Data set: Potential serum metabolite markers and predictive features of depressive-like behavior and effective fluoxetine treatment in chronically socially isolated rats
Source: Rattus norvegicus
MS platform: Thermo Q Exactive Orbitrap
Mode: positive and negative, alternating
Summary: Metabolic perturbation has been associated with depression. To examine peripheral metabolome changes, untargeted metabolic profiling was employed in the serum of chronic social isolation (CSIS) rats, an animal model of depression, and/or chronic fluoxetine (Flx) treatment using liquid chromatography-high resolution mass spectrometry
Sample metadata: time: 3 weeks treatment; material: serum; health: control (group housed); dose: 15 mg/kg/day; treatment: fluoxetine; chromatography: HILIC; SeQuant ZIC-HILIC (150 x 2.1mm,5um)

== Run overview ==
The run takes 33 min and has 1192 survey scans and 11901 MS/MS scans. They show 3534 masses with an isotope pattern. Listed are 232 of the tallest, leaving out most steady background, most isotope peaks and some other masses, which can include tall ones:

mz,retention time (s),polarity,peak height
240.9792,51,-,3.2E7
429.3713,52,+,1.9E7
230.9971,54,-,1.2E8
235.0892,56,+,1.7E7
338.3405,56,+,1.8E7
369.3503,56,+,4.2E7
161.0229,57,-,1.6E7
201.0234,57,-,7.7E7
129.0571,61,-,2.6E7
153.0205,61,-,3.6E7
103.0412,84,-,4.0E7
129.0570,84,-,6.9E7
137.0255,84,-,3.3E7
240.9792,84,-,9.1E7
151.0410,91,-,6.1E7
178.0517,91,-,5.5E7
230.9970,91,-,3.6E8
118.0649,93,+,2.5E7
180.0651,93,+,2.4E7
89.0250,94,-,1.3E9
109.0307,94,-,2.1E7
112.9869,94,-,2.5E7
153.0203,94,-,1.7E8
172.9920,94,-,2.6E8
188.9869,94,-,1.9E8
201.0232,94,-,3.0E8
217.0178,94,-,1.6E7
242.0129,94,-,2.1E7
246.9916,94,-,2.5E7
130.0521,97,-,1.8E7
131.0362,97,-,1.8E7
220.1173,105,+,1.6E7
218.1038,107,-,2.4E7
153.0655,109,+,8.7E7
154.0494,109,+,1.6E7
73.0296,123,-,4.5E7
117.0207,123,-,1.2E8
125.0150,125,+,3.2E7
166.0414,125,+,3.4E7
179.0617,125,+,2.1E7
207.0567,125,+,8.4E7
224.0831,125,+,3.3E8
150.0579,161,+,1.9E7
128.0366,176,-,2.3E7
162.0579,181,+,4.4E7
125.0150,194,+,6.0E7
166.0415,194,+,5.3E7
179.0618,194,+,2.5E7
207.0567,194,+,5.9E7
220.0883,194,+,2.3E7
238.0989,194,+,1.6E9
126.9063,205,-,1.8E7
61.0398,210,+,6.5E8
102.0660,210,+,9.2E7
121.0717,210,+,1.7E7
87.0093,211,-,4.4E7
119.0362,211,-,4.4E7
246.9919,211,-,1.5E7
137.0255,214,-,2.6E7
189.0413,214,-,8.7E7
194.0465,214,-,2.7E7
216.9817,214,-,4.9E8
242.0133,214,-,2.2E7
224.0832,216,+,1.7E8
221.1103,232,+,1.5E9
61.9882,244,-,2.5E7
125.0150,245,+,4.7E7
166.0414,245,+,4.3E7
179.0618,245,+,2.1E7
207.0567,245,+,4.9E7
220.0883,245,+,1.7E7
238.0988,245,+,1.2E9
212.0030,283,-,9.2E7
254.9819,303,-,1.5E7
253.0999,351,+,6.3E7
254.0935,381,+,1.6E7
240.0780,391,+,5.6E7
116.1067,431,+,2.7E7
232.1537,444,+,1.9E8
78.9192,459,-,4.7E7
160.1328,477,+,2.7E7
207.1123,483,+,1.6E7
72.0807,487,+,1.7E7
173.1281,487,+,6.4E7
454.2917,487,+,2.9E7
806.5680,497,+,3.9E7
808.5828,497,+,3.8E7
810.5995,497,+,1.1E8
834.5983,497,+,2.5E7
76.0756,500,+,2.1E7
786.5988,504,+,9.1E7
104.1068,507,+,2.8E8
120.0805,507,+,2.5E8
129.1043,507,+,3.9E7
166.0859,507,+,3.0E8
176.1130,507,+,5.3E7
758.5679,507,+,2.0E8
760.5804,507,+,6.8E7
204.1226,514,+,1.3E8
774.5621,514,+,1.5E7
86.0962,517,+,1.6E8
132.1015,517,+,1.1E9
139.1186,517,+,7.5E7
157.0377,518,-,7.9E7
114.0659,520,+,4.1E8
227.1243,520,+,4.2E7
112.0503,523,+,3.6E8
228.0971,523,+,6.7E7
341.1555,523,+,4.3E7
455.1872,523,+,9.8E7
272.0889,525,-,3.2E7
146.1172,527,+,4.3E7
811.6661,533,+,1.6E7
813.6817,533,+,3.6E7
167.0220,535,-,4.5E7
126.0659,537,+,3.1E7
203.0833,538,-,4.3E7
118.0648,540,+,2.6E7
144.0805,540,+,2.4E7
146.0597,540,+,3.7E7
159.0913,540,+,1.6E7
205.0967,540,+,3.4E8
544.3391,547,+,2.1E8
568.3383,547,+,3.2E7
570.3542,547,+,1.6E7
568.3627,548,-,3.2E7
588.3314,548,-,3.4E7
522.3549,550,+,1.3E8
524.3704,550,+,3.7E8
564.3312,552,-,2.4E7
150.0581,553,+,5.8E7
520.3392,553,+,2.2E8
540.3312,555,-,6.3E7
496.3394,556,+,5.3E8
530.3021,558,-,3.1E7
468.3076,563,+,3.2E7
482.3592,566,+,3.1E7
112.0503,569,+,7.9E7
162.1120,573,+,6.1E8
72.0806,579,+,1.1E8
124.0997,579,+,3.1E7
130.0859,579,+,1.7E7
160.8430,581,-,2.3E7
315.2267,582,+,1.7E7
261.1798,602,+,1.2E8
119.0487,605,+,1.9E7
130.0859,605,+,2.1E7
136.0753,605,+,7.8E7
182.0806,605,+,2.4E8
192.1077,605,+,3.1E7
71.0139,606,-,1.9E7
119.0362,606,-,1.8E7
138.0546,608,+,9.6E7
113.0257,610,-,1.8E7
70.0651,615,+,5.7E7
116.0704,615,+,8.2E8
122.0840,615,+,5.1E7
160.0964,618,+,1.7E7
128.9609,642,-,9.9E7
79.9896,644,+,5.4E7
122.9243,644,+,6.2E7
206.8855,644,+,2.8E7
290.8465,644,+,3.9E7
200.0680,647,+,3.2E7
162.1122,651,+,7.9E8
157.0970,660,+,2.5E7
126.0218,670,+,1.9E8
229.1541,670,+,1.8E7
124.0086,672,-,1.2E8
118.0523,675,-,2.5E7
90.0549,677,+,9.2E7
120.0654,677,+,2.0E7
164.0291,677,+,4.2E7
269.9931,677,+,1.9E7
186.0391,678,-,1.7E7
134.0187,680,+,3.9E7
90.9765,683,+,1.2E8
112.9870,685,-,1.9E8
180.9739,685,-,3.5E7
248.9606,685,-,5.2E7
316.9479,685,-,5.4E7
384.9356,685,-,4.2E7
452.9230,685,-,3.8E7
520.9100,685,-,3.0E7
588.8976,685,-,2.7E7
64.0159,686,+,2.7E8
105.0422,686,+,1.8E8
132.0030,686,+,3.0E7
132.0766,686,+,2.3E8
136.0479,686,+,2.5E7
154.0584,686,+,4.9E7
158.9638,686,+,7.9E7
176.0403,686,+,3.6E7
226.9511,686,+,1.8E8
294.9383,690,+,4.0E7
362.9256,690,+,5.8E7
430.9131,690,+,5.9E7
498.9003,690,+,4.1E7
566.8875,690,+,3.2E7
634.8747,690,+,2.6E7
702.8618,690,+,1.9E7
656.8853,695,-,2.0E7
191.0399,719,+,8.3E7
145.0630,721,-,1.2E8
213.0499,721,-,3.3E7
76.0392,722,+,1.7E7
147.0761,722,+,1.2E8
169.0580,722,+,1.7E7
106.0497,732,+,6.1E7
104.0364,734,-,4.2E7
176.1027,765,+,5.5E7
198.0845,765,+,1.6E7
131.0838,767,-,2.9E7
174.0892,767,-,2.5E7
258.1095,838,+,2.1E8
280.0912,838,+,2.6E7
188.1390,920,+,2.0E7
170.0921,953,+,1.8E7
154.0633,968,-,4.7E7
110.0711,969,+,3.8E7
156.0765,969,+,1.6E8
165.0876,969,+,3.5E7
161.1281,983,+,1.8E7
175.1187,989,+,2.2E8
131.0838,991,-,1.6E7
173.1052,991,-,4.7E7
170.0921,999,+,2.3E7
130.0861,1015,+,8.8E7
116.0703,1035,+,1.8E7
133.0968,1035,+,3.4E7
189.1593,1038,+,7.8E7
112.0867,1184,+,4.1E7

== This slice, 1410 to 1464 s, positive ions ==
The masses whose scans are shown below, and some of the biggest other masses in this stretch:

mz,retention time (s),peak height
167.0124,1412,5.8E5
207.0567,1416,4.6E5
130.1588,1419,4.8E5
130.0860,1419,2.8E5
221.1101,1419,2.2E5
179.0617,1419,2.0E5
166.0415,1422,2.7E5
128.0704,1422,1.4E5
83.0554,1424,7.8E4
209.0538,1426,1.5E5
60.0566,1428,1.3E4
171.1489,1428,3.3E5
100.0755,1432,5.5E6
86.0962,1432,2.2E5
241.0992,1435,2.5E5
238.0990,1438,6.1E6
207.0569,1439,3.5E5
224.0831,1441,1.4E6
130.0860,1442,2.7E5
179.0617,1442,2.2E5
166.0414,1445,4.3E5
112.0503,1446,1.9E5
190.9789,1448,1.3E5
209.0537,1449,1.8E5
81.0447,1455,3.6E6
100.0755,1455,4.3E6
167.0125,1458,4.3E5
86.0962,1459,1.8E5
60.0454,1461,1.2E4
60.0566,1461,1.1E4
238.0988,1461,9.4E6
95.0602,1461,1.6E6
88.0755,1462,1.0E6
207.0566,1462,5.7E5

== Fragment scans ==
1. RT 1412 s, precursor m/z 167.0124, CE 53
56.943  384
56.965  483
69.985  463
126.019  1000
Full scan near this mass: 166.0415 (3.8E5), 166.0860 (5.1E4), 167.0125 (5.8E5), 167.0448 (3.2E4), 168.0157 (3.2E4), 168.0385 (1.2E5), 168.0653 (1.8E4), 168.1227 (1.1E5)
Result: Reads as inorganic or metal-containing ion. (p = 0.65)

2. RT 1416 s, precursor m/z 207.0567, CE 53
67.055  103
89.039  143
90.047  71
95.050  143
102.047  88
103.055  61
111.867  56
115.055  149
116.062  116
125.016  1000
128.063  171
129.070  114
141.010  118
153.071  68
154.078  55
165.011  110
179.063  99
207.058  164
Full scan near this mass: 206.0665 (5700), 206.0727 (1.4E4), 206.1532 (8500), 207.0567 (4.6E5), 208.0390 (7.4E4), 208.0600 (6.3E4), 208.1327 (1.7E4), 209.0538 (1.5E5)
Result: The ion is C12H12ClO+. (p = 0.99).
Annotated peaks:
m/z 67.055 C5H7+
m/z 89.039 C7H5+
m/z 95.050 C6H7O+
m/z 103.055 C8H7+
m/z 115.055 C9H7+ (C3H5ClO lost)
m/z 116.062 C9H8+•
m/z 125.016 C7H6Cl+ (C5H6O lost)
m/z 128.063 C10H8+•
m/z 129.070 C10H9+ (C2H3ClO lost)
m/z 141.010 C7H6ClO+ (C5H6 lost)
m/z 153.071 C12H9+
m/z 165.011 C9H6ClO+ (C3H6 lost)
m/z 179.063 C11H12Cl+ (CO lost)
m/z 207.058 C12H12ClO+ (precursor)

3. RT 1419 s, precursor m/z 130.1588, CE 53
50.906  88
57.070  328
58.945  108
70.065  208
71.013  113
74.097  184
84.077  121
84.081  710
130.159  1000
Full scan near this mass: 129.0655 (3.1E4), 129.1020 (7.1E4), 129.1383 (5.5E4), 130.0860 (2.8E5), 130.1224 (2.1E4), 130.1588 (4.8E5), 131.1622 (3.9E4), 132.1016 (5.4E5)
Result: The ion is C8H20N+.

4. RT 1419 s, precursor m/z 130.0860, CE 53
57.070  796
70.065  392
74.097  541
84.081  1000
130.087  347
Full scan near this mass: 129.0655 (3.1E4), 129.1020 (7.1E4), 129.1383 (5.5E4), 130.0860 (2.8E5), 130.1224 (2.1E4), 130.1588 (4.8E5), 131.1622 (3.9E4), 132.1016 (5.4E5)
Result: Likely formula C6H11NO2 ([M+H]+, ion C6H12NO2+). (p = 0.94).
Annotated peaks:
m/z 57.070 C4H9+ (C2H3NO2 lost)
m/z 70.065 C4H8N+ (C2H4O2 lost)
m/z 74.097 C4H12N+ (C2O2 lost)
m/z 84.081 C5H10N+ (CH2O2 lost)
m/z 130.087 C6H12NO2+ (precursor)
Structure candidates for C6H11NO2 [M+H]+, most likely first:
2-iminohexanoic acid, CCCCC(=N)C(=O)O 4%
2-imino-3-methylpentanoic acid, CCC(C)C(=N)C(=O)O 4%
Pipecolic acid, O=C(O)C1CCCCN1 3%
not listed 89%

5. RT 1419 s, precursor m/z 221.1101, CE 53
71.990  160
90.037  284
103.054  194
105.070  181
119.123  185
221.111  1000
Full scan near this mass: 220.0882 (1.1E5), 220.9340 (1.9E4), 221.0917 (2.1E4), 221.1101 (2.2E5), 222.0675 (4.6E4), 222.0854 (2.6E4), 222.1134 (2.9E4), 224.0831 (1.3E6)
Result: Best structure, with high confidence: Xylazine, Cc1cccc(C)c1NC1=NCCCS1 (C12H16N2S, [M+H]+). (p = 0.92). Class: Benzene and substituted derivatives.
Annotated peaks:
m/z 71.990 C2H2NS+
m/z 90.037 C3H8NS+
m/z 103.054 C8H7+
m/z 105.070 C8H9+
m/z 221.111 C12H17N2S+ (precursor)
Structure candidates for C12H16N2S [M+H]+, most likely first:
Xylazine, Cc1cccc(C)c1NC1=NCCCS1 92%
not listed 8%

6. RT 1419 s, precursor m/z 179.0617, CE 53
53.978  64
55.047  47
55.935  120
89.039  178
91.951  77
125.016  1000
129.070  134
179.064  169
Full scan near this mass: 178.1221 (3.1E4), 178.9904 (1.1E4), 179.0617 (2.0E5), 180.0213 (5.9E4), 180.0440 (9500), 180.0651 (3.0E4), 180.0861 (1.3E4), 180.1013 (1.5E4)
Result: The ion is C11H12Cl+. (p = 0.99). Class: Benzene and substituted derivatives.
Annotated peaks:
m/z 89.039 C7H5+ (C4H7Cl lost)
m/z 125.016 C7H6Cl+ (C4H6 lost)
m/z 129.070 C10H9+ (CH3Cl lost)
m/z 179.064 C11H12Cl+ (precursor)

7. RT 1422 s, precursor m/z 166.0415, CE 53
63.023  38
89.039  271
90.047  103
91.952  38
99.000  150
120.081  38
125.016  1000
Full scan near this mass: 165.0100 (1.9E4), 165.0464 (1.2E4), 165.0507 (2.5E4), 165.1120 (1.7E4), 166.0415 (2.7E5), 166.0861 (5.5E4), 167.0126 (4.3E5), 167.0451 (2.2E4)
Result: The ion is C9H9ClN+. (p = 0.99). Class: Benzene and substituted derivatives.
Annotated peaks:
m/z 89.039 C7H5+ (C2H4ClN lost)
m/z 90.047 C7H6+•
m/z 99.000 C5H4Cl+ (C4H5N lost)
m/z 125.016 C7H6Cl+ (C2H3N lost)

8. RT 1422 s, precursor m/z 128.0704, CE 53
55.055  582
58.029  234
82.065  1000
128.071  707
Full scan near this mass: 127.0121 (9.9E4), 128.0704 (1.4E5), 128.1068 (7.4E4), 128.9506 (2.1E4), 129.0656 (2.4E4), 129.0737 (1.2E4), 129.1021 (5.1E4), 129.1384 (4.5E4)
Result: The ion is C6H10NO2+. (p = 0.98).
Annotated peaks:
m/z 55.055 C4H7+ (C2H3NO2 lost)
m/z 58.029 C2H4NO+ (C4H6O lost)
m/z 82.065 C5H8N+ (CH2O2 lost)
m/z 128.071 C6H10NO2+ (precursor)
Structure candidates for C6H9NO2 [M+H]+, most likely first:
2,3,4,5-tetrahydropyridine-2-carboxylic acid, O=C(O)C1CCCC=N1 23%
4-Methylene-proline, C=C1CNC(C(=O)O)C1 7%
3-azabicyclo[3.1.0]hexane-2-carboxylic acid, O=C(O)C1NCC2CC21 6%
not listed 64%

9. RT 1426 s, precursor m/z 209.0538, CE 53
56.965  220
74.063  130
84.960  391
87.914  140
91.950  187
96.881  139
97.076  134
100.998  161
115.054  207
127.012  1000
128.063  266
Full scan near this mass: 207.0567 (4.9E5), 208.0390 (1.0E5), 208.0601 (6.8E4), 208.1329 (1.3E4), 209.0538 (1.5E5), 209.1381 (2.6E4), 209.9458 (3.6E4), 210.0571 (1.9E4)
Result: The ion is C12H12ClO+. The selected precursor is its M+2 isotope peak.

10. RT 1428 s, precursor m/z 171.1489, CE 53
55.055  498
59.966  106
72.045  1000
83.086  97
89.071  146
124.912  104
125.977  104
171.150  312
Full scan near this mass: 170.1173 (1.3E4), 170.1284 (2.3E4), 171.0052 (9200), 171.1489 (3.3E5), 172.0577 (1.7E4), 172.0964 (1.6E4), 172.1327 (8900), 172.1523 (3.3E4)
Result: Likely formula C9H18N2O ([M+H]+, ion C9H19N2O+). (p = 0.96).
Annotated peaks:
m/z 55.055 C4H7+
m/z 72.045 C3H6NO+ (C6H13N lost)
m/z 83.086 C6H11+ (C3H8N2O lost)
m/z 89.071 C3H9N2O+ (C6H10 lost)
m/z 171.150 C9H19N2O+ (precursor)
Structure candidates for C9H18N2O [M+H]+, most likely first:
3-Cyclohexyl-1,1-dimethylurea, CN(C)C(=O)NC1CCCCC1 39%
not listed 61%

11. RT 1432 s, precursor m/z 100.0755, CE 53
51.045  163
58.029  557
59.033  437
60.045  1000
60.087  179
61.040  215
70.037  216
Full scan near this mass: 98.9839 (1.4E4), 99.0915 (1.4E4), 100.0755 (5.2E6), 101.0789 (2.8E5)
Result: The ion is C5H10NO+. (p = 1.00).
Annotated peaks:
m/z 58.029 C2H4NO+ (C3H6 lost)
m/z 60.045 C2H6NO+ (C3H4 lost)

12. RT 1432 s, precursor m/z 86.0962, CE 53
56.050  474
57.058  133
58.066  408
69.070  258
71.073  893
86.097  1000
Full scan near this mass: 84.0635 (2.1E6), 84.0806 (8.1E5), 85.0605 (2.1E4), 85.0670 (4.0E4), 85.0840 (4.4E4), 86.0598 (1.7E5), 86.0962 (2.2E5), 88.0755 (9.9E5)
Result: The ion is C5H12N+. (p = 1.00). Class: Organonitrogen compounds.
Annotated peaks:
m/z 56.050 C3H6N+ (C2H6 lost)
m/z 58.066 C3H8N+ (C2H4 lost)
m/z 69.070 C5H9+ (NH3 lost)
m/z 86.097 C5H12N+ (precursor)

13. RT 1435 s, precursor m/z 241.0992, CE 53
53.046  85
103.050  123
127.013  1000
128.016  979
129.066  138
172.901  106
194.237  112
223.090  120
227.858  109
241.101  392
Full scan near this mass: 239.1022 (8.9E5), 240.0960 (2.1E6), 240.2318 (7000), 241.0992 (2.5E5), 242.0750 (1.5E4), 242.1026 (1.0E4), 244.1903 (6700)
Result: Neutral losses: H2O to 223.090.

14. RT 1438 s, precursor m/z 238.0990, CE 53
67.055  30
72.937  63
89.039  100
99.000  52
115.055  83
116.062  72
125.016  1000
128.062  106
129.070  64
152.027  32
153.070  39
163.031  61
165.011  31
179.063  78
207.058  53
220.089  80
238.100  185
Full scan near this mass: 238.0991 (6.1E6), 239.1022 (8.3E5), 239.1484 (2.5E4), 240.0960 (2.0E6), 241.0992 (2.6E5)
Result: Neutral formula C13H16ClNO ([M+H]+); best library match Ketamine, SMILES c1ccc(C2(NC)CCCCC2=O)c(Cl)c1. Regioisomers cannot be ruled out by MS2. (Benzene and substituted derivatives).
Annotated peaks:
m/z 67.055 C5H7+
m/z 89.039 C7H5+
m/z 99.000 C5H4Cl+
m/z 115.055 C9H7+
m/z 125.016 C7H6Cl+ chlorobenzyl
m/z 128.062 C10H8+•
m/z 129.070 C10H9+
m/z 152.027 C8H7ClN+ (C5H10O lost)
m/z 163.031 C10H8Cl+ (C3H9NO lost)
m/z 165.011 C9H6ClO+ (C4H11N lost)
m/z 238.100 C13H17ClNO+ (precursor)

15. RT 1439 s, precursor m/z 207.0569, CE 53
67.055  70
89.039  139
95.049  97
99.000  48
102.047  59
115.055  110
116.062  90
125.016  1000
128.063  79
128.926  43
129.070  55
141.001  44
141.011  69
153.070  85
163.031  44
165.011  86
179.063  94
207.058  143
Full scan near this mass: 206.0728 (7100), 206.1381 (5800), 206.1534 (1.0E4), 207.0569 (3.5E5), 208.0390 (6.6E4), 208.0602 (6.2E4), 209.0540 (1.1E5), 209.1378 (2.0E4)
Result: The ion is C12H12ClO+. (p = 0.99).
Annotated peaks:
m/z 67.055 C5H7+
m/z 89.039 C7H5+
m/z 95.049 C6H7O+
m/z 99.000 C5H4Cl+
m/z 115.055 C9H7+ (C3H5ClO lost)
m/z 125.016 C7H6Cl+ (C5H6O lost)
m/z 129.070 C10H9+ (C2H3ClO lost)
m/z 141.011 C7H6ClO+ (C5H6 lost)
m/z 153.070 C12H9+
m/z 163.031 C10H8Cl+ (C2H4O lost)
m/z 165.011 C9H6ClO+ (C3H6 lost)
m/z 179.063 C11H12Cl+ (CO lost)
m/z 207.058 C12H12ClO+ (precursor)
Structure candidates for C12H13ClO2 [M+H-H2O]+, most likely first:
2-(2-chlorophenyl)-2-hydroxycyclohexan-1-one, O=C1CCCCC1(O)c1ccccc1Cl 15%
not listed 85%

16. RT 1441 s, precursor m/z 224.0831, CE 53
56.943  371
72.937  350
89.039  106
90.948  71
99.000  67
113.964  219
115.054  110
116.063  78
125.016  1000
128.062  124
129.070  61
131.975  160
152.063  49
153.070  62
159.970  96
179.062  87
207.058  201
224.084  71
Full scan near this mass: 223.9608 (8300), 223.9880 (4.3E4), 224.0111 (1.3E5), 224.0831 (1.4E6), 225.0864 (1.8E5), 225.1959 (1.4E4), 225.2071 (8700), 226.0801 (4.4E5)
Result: The ion is C12H15ClNO+. (p = 1.00). Class: Benzene and substituted derivatives.
Annotated peaks:
m/z 89.039 C7H5+
m/z 99.000 C5H4Cl+
m/z 115.054 C9H7+
m/z 125.016 C7H6Cl+ (C5H9NO lost)
m/z 128.062 C10H8+•
m/z 129.070 C10H9+ (C2H6ClNO lost)
m/z 179.062 C11H12Cl+ (CH3NO lost)
m/z 207.058 C12H12ClO+ (NH3 lost)
m/z 224.084 C12H15ClNO+ (precursor)

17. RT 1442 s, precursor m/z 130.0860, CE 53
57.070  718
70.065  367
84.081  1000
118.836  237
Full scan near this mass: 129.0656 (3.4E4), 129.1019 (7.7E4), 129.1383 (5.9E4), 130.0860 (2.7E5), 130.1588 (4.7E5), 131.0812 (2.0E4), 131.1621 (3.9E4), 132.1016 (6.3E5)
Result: The ion is C6H12NO2+. (p = 1.00).
Annotated peaks:
m/z 57.070 C4H9+ (C2H3NO2 lost)
m/z 70.065 C4H8N+ (C2H4O2 lost)
m/z 84.081 C5H10N+ (CH2O2 lost)

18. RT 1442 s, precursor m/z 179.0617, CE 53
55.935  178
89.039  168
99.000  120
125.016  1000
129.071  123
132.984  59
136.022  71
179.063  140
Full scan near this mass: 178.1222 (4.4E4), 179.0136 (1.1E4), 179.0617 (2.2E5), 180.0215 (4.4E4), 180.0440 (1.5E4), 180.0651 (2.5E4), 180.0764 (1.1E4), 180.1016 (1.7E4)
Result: Tentative composition C11H12Cl+. (p = 0.69).
Annotated peaks:
m/z 89.039 C7H5+ (C4H7Cl lost)
m/z 99.000 C5H4Cl+ (C6H8 lost)
m/z 125.016 C7H6Cl+ (C4H6 lost)
m/z 129.071 C10H9+ (CH3Cl lost)
m/z 179.063 C11H12Cl+ (precursor)
Structure candidates for C11H13ClO [M+H-H2O]+, most likely first:
1-(4-chlorophenyl)cyclopentan-1-ol, OC1(c2ccc(Cl)cc2)CCCC1 13%
1-(2-chlorophenyl)cyclopentan-1-ol, OC1(c2ccccc2Cl)CCCC1 6%
not listed 81%

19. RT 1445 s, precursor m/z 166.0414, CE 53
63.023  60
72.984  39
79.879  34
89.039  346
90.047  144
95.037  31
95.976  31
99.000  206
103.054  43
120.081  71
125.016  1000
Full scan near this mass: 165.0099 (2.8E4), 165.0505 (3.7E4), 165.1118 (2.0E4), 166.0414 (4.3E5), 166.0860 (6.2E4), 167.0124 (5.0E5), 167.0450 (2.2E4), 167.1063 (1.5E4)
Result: The ion is C9H9ClN+. (p = 0.99). Class: Benzene and substituted derivatives.
Annotated peaks:
m/z 63.023 C5H3+
m/z 89.039 C7H5+ (C2H4ClN lost)
m/z 90.047 C7H6+•
m/z 99.000 C5H4Cl+ (C4H5N lost)
m/z 103.054 C8H7+ (CH2ClN lost)
m/z 125.016 C7H6Cl+ (C2H3N lost)

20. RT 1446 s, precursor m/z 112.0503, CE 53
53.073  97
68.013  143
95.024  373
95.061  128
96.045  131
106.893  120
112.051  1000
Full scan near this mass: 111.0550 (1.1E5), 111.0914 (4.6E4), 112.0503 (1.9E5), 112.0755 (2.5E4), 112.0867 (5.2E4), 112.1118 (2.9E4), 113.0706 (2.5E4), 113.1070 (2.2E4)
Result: Likely formula C4H5N3O ([M+H]+, ion C4H6N3O+). (p = 0.97).
Annotated peaks:
m/z 68.013 C3H2NO+ (CH4N2 lost)
m/z 95.024 C4H3N2O+ (NH3 lost)
m/z 112.051 C4H6N3O+ (precursor)
Structure candidates for C4H5N3O [M+H]+, most likely first:
Cytosine, N=c1ccnc(O)[nH]1 30%
not listed 70%

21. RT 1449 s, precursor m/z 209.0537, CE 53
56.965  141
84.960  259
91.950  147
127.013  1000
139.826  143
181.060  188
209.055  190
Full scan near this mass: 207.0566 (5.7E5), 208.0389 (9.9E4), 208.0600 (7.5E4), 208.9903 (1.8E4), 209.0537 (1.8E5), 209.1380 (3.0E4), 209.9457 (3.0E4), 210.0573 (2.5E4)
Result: The ion is C12H12ClO+. The selected precursor is its M+2 isotope peak.

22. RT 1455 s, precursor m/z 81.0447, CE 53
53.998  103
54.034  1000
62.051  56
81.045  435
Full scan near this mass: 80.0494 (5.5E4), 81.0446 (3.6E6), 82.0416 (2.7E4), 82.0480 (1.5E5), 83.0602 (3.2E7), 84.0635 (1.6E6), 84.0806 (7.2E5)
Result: Likely formula C4H4N2 ([M+H]+, ion C4H5N2+). (p = 0.93).
Annotated peaks:
m/z 54.034 C3H4N+ (HCN lost)
m/z 81.045 C4H5N2+ (precursor)
Structure candidates for C4H4N2 [M+H]+, most likely first:
Pyrimidine, c1cncnc1 37%
Pyrazine, c1cnccn1 22%
Pyridazine, c1ccnnc1 8%
not listed 33%

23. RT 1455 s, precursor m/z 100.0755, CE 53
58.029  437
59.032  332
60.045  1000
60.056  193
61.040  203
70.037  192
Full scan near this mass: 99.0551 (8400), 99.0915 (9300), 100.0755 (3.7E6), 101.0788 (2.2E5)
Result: The ion is C5H10NO+. (p = 1.00).
Annotated peaks:
m/z 58.029 C2H4NO+ (C3H6 lost)
m/z 60.045 C2H6NO+ (C3H4 lost)

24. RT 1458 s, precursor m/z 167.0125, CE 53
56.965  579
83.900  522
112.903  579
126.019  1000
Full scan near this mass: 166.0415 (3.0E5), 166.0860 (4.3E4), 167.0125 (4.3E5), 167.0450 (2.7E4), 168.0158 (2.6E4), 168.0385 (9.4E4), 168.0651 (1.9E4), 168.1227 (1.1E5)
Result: Reads as inorganic or metal-containing ion. (p = 0.65)

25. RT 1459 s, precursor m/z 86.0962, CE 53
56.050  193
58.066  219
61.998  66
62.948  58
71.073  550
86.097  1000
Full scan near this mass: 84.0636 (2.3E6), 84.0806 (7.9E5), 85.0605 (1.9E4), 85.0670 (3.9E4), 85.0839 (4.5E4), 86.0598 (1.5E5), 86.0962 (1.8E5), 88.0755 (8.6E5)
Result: The ion is C5H12N+. (p = 1.00). Class: Organonitrogen compounds.
Annotated peaks:
m/z 56.050 C3H6N+ (C2H6 lost)
m/z 58.066 C3H8N+ (C2H4 lost)
m/z 86.097 C5H12N+ (precursor)

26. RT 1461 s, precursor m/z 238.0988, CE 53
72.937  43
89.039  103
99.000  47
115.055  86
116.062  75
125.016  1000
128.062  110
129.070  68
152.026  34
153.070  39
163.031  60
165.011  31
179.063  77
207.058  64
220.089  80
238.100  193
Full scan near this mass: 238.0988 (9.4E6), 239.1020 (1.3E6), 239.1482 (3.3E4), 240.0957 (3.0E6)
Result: [M+H]+ of Ketamine (C13H16ClNO); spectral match. CNC1(c2ccccc2Cl)CCCCC1=O. Class: Benzenoids / Benzene and substituted derivatives.
Annotated peaks:
m/z 89.039 C7H5+
m/z 99.000 C5H4Cl+
m/z 115.055 C9H7+
m/z 125.016 C7H6Cl+ chlorobenzyl
m/z 128.062 C10H8+•
m/z 129.070 C10H9+
m/z 152.026 C8H7ClN+ (C5H10O lost)
m/z 163.031 C10H8Cl+ (C3H9NO lost)
m/z 165.011 C9H6ClO+ (C4H11N lost)
m/z 238.100 C13H17ClNO+ (precursor)

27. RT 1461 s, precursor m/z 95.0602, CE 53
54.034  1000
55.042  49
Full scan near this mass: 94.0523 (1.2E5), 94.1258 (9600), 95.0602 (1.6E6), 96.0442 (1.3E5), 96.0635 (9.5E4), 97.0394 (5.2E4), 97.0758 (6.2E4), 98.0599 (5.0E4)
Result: The ion is C5H7N2+. (p = 1.00).
Annotated peaks:
m/z 54.034 C3H4N+ (C2H3N lost)

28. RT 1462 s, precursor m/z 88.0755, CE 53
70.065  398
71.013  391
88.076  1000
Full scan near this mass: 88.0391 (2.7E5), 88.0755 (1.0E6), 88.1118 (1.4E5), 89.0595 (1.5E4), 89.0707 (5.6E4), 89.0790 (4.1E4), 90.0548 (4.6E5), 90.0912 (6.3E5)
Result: Likely formula C4H9NO ([M+H]+, ion C4H10NO+). (p = 0.93).
Annotated peaks:
m/z 70.065 C4H8N+ (H2O lost)
m/z 88.076 C4H10NO+ (precursor)
Structure candidates for C4H9NO [M+H]+, most likely first:
2-(1-Aziridinyl)ethanol, OCCN1CC1 17%
pyrrolidin-3-ol, OC1CCNC1 6%
Morpholine, C1COCCN1 6%
3-aminobutan-2-one, CC(=O)C(C)N 4%
not listed 67%

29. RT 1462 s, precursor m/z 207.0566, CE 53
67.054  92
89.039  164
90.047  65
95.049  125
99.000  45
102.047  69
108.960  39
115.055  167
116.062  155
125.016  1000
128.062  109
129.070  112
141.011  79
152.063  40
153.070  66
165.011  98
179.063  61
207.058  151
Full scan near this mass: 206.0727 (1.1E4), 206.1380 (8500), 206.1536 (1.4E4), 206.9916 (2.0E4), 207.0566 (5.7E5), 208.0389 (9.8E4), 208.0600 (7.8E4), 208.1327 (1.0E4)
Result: The ion is C12H12ClO+. (p = 0.99).
Annotated peaks:
m/z 67.054 C5H7+
m/z 89.039 C7H5+
m/z 95.049 C6H7O+
m/z 99.000 C5H4Cl+
m/z 115.055 C9H7+ (C3H5ClO lost)
m/z 116.062 C9H8+•
m/z 125.016 C7H6Cl+ (C5H6O lost)
m/z 128.062 C10H8+•
m/z 129.070 C10H9+ (C2H3ClO lost)
m/z 141.011 C7H6ClO+ (C5H6 lost)
m/z 153.070 C12H9+
m/z 165.011 C9H6ClO+ (C3H6 lost)
m/z 179.063 C11H12Cl+ (CO lost)
m/z 207.058 C12H12ClO+ (precursor)

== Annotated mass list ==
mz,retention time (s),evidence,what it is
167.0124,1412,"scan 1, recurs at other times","probably an inorganic or metal-containing ion (perhaps background, or a peak's tail)"
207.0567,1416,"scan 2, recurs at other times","C12H12ClO+ (perhaps background, or a peak's tail)"
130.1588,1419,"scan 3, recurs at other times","probably C8H20N+ (perhaps background, or a peak's tail)"
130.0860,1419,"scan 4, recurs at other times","probably C6H11NO2 [M+H]+ (perhaps background, or a peak's tail)"
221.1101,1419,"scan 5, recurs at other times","Xylazine, C12H16N2S [M+H]+ (perhaps background, or a peak's tail)"
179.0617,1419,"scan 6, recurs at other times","C11H12Cl+ (perhaps background, or a peak's tail)"
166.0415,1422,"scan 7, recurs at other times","C9H9ClN+ (perhaps background, or a peak's tail)"
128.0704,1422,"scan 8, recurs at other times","C6H10NO2+ (perhaps background, or a peak's tail)"
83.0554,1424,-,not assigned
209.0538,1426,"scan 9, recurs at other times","perhaps an isotope peak of C12H12ClO+ (perhaps background, or a peak's tail)"
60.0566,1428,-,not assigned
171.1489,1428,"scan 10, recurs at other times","probably C9H18N2O [M+H]+ (perhaps background, or a peak's tail)"
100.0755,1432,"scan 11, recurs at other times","C5H10NO+ (perhaps background, or a peak's tail)"
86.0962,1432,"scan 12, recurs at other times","C5H12N+ (perhaps background, or a peak's tail)"
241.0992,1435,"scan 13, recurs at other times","not assigned (perhaps background, or a peak's tail)"
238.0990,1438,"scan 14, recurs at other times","putatively Ketamine, C13H16ClNO [M+H]+ (perhaps background, or a peak's tail)"
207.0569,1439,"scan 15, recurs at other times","C12H12ClO+ (perhaps background, or a peak's tail)"
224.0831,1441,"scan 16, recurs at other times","C12H15ClNO+ (perhaps background, or a peak's tail)"
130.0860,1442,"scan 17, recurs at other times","C6H12NO2+ (perhaps background, or a peak's tail)"
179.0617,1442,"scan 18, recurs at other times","tentatively C11H12Cl+ (perhaps background, or a peak's tail)"
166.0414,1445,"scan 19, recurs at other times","C9H9ClN+ (perhaps background, or a peak's tail)"
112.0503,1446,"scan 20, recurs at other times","probably C4H5N3O [M+H]+ (perhaps background, or a peak's tail)"
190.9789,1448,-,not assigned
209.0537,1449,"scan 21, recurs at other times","perhaps an isotope peak of C12H12ClO+ (perhaps background, or a peak's tail)"
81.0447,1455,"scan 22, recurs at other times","probably C4H4N2 [M+H]+ (perhaps background, or a peak's tail)"
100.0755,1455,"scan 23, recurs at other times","C5H10NO+ (perhaps background, or a peak's tail)"
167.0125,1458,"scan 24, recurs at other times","probably an inorganic or metal-containing ion (perhaps background, or a peak's tail)"
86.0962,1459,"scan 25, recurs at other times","C5H12N+ (perhaps background, or a peak's tail)"
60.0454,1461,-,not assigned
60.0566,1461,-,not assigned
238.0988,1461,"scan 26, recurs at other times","putatively Ketamine, C13H16ClNO [M+H]+ (perhaps background, or a peak's tail)"
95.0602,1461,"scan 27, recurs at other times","C5H7N2+ (perhaps background, or a peak's tail)"
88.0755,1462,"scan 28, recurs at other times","probably C4H9NO [M+H]+ (perhaps background, or a peak's tail)"
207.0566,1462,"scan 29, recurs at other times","C12H12ClO+ (perhaps background, or a peak's tail)"